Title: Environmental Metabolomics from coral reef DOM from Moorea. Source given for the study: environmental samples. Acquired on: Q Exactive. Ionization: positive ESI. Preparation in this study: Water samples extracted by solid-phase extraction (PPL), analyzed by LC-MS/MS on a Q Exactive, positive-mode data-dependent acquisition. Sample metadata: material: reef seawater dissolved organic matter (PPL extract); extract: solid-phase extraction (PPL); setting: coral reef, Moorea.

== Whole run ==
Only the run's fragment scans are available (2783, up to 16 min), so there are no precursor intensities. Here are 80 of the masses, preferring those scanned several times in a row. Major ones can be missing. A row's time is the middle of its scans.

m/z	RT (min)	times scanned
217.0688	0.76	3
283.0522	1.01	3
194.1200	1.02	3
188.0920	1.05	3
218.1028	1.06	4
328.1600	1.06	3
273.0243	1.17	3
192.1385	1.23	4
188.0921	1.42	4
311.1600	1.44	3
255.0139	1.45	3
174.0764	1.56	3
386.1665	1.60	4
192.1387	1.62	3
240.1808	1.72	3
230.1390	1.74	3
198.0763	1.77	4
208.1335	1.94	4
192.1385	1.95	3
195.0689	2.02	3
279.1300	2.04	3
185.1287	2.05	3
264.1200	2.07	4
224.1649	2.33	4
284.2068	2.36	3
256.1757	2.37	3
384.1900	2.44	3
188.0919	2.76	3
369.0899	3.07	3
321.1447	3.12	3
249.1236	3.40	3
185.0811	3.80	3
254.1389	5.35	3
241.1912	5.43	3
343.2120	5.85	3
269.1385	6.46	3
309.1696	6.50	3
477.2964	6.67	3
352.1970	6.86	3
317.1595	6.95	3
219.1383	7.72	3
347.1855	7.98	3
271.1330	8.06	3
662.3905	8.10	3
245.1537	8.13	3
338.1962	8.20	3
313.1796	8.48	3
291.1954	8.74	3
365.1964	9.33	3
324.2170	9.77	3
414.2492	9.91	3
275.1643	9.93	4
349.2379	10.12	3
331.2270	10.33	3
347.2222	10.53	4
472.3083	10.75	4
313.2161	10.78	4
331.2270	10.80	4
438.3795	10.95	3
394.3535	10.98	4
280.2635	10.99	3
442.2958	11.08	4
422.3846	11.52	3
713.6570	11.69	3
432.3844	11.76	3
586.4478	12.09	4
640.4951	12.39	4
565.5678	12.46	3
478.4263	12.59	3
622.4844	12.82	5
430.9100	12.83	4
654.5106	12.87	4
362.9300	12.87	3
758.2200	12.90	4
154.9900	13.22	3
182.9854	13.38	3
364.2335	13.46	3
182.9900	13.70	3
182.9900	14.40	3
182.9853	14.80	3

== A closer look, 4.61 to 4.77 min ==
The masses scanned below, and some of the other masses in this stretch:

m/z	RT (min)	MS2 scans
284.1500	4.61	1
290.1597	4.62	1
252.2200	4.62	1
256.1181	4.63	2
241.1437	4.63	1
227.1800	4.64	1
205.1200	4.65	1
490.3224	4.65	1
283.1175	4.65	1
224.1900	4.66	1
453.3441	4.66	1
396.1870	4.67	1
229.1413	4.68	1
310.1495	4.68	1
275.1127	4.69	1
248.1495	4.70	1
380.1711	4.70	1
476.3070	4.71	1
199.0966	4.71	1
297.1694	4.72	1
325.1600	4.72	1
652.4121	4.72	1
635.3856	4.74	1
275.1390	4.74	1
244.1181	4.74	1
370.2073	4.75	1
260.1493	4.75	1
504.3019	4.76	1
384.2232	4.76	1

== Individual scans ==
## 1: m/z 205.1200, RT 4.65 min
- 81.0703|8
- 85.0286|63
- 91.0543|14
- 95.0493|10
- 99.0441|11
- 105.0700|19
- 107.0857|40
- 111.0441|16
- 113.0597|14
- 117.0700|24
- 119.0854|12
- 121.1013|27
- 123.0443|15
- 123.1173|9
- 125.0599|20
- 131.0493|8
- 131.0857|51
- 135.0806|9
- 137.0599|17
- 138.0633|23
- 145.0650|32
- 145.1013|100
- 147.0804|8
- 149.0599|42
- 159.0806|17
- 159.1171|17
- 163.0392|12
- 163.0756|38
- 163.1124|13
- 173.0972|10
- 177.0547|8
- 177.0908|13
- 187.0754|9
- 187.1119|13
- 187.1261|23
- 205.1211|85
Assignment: Low-mass fragments fit 125.0599 C7H9O2+, 121.1013 C9H13+, 111.0441 C6H7O2+, 107.0857 C8H11+, 85.0286 C4H5O2+. No confident formula. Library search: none.

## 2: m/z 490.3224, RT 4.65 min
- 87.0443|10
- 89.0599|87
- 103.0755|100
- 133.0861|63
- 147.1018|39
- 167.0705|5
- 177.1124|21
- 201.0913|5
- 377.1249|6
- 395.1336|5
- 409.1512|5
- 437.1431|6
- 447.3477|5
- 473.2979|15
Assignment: Fragments: 133.0861 C6H13O3+, 103.0755 C5H11O2+, 89.0599 C4H9O2+. [M+NH4]+ of C21H44O11, probably COCCOCCOCCOCCOCCOCCOCCOCCOCCOCCO. (p = 0.73). Class: Organooxygen compounds.
Ranked candidates for C21H44O11 [M+NH4]+: COCCOCCOCCOCCOCCOCCOCCOCCOCCOCCO (0.73) | something else (0.27)

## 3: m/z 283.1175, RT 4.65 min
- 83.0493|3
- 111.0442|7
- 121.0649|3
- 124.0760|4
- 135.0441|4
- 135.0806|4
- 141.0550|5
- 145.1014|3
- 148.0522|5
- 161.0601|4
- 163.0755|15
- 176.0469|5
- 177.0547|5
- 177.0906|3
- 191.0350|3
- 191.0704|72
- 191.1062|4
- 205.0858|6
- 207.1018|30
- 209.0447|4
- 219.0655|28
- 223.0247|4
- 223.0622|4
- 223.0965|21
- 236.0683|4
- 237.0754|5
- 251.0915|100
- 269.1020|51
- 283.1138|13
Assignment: Assigned ions: 269.1020 C13H17O6+, 251.0915 C13H15O5+, 207.1018 C12H15O3+, 191.0704 C11H11O3+. Ion C14H19O6+, likely [M+H]+ of C14H18O6; structure open. (p = 0.78)

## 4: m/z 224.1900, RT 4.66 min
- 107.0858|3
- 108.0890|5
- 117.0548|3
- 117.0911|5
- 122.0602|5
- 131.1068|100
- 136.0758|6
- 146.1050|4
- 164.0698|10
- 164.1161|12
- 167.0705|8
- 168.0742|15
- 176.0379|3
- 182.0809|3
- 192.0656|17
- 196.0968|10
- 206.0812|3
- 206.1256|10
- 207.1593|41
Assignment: No confident formula. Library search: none.

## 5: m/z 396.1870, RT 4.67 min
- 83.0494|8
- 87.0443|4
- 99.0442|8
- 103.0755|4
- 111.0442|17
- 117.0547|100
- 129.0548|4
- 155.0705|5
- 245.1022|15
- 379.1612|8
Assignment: Fragment formulas: 245.1022 C11H17O6+, 117.0547 C5H9O3+, 111.0442 C6H7O2+, 83.0494 C5H7O+. Ion C16H30NO10+, likely [M+NH4]+ of C16H26O10; structure open. (p = 0.98)

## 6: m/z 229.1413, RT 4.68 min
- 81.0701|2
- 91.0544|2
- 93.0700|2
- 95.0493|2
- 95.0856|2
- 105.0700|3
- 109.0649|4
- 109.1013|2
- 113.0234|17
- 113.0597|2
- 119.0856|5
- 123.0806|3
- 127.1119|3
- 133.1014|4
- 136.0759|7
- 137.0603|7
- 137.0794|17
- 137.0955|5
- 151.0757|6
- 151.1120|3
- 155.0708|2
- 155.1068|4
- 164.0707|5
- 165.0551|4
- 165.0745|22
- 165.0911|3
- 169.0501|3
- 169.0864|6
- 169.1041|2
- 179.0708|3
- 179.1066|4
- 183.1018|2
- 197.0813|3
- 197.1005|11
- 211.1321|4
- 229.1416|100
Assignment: Composition C10H22NaO4+; not identified further. Another ion of the same compound would help confirm this.

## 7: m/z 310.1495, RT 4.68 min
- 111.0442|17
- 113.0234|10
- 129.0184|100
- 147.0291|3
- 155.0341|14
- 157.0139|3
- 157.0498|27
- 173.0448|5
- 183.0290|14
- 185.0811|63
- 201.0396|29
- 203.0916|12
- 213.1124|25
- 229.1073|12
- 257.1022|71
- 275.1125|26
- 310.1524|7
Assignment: Assigned product ions: 257.1022 C12H17O6+, 185.0811 C9H13O4+, 129.0184 C5H5O4+. Ion C12H24NO8+, likely [M+NH4]+ of C12H20O8; structure open. (p = 0.99) Class: Carboxylic acids and derivatives.

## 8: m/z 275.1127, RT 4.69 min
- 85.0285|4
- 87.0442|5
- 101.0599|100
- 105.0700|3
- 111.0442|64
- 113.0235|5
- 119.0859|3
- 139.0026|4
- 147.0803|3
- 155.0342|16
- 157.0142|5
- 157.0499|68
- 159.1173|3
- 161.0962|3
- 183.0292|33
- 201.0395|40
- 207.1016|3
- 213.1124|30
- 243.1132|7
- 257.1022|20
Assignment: Appears at about the same time as scan 7, and together they fit one molecule, C12H20O8, as [M+NH4]+ there and [M+H-H2O]+ here. The ion is then C12H19O7+.

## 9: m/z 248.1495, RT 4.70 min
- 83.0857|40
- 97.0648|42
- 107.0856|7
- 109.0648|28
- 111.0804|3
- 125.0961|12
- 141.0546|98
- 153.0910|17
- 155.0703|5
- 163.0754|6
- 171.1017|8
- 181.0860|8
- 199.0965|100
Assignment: Ion C11H22NO5+, likely [M+NH4]+ of C11H18O5; structure open. (p = 0.99)

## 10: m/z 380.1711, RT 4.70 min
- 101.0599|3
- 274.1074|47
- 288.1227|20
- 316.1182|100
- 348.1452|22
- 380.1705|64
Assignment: Assigned product ions: 348.1452 C18H22NO6+, 316.1182 C17H18NO5+, 288.1227 C16H18NO4+, 274.1074 C15H16NO4+. Composition C19H26NO7+; not identified further. (p = 0.99)

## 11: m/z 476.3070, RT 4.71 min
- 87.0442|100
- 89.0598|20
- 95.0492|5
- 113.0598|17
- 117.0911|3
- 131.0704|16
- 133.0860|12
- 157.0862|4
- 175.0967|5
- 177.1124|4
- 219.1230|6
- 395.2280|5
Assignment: [M+NH4]+ of C20H42O11, probably decaethylene glycol, OCCOCCOCCOCCOCCOCCOCCOCCOCCOCCO. (p = 0.73). Class: Organooxygen compounds.
Ranked candidates for C20H42O11 [M+NH4]+: decaethylene glycol, OCCOCCOCCOCCOCCOCCOCCOCCOCCOCCO (0.73) | COC(COCCOCCOCCOCCOCCOCCOCCOCCO)OC (0.03) | something else (0.24)

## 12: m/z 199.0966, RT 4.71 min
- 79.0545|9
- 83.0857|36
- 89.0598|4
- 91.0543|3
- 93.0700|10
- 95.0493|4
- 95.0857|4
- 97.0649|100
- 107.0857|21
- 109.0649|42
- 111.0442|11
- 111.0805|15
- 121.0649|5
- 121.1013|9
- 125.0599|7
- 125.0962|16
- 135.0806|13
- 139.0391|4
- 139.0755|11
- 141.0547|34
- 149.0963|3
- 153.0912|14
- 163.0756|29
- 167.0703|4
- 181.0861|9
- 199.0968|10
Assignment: Composition C10H15O4+; not identified further. (p = 1.00)

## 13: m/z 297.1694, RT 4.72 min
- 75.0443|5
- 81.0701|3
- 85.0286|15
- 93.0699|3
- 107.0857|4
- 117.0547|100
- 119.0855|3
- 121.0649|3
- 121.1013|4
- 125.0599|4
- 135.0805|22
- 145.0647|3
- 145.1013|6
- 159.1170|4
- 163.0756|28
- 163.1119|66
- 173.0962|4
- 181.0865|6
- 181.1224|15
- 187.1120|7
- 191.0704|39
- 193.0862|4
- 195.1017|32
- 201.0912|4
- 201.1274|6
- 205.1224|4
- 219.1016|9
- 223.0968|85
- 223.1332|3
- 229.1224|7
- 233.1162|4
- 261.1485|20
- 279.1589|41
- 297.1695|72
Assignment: Assigned product ions: 223.0968 C12H15O4+, 117.0547 C5H9O3+. Composition C16H25O5+; not identified further. (p = 0.99)

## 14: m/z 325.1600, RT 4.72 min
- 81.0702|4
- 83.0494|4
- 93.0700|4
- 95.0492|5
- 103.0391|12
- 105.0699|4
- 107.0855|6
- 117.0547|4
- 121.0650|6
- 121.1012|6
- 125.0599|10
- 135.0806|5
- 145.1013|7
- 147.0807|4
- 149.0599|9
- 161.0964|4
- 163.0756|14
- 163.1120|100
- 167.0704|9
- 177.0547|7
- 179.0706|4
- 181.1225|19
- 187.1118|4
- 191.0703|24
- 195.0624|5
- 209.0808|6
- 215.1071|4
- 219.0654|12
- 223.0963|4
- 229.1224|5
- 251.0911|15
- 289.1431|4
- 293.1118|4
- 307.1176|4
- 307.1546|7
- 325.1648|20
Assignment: Low-mass fragments fit 167.0704 C9H11O3+, 163.1120 C11H15O+, 125.0599 C7H9O2+, 121.1012 C9H13+, 103.0391 C4H7O3+. Tentative formulas, best first: C12H25N2O8+ 0.09. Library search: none.

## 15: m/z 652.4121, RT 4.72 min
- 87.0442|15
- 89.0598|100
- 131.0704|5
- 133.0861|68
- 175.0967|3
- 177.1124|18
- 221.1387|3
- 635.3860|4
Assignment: Assigned product ions: 133.0861 C6H13O3+, 89.0598 C4H9O2+. C28H58O15, [M+NH4]+: HO-PEG14-OH or an isomer (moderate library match). OCCOCCOCCOCCOCCOCCOCCOCCOCCOCCOCCOCCOCCOCCO

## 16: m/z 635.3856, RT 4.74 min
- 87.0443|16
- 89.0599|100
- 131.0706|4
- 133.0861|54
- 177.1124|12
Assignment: Appears at about the same time as scan 15, and together they fit one molecule, C28H58O15, as [M+NH4]+ there and [M+H]+ here. Peaks explained: 133.0861 C6H13O3+, 89.0599 C4H9O2+, 87.0443 C4H7O2+. [M+H]+ of C28H58O15, probably HO-PEG14-OH, OCCOCCOCCOCCOCCOCCOCCOCCOCCOCCOCCOCCOCCOCCO. (p = 0.83). Class: Organooxygen compounds.
Ranked candidates for C28H58O15 [M+H]+: HO-PEG14-OH, OCCOCCOCCOCCOCCOCCOCCOCCOCCOCCOCCOCCOCCOCCO (0.83) | something else (0.17)

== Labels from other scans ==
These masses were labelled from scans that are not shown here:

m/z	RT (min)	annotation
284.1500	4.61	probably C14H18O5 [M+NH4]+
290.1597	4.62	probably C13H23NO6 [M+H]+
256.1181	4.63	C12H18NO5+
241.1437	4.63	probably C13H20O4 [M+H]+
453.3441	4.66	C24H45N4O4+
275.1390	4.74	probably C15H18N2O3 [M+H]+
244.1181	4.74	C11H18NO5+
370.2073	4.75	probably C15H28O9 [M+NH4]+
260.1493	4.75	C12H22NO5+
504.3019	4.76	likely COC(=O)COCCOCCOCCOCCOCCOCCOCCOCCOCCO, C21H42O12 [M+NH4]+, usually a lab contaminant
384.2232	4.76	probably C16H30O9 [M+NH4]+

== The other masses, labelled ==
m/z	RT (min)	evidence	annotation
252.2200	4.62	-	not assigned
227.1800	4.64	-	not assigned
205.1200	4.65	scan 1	not assigned
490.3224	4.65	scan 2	likely COCCOCCOCCOCCOCCOCCOCCOCCOCCOCCO, C21H44O11 [M+NH4]+, usually a lab contaminant
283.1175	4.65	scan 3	probably C14H18O6 [M+H]+
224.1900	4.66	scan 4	not assigned
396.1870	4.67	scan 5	probably C16H26O10 [M+NH4]+
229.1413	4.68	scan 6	probably C10H22NaO4+
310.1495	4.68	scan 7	probably C12H20O8 [M+NH4]+
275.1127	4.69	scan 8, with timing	probably [M+H-H2O]+ of the molecule that gives 310.1495 (C12H20O8)
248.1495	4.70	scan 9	probably C11H18O5 [M+NH4]+
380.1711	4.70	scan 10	C19H26NO7+
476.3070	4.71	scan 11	likely decaethylene glycol, C20H42O11 [M+NH4]+, usually a lab contaminant
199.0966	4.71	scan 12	C10H15O4+
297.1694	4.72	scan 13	C16H25O5+
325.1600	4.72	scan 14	not assigned
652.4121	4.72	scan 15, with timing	probably [M+NH4]+ of the molecule that gives 635.3856 (likely HO-PEG14-OH), usually a lab contaminant
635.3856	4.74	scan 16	likely HO-PEG14-OH, C28H58O15 [M+H]+, usually a lab contaminant

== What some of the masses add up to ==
- At 4.68 min, 2 masses probably come from one molecule, C12H20O8: 310.1495 [M+NH4]+ and 275.1127 [M+H-H2O]+.
- At 4.74 min, 2 masses probably come from one molecule, likely HO-PEG14-OH (C28H58O15), usually a lab contaminant: 635.3856 [M+H]+ and 652.4121 [M+NH4]+.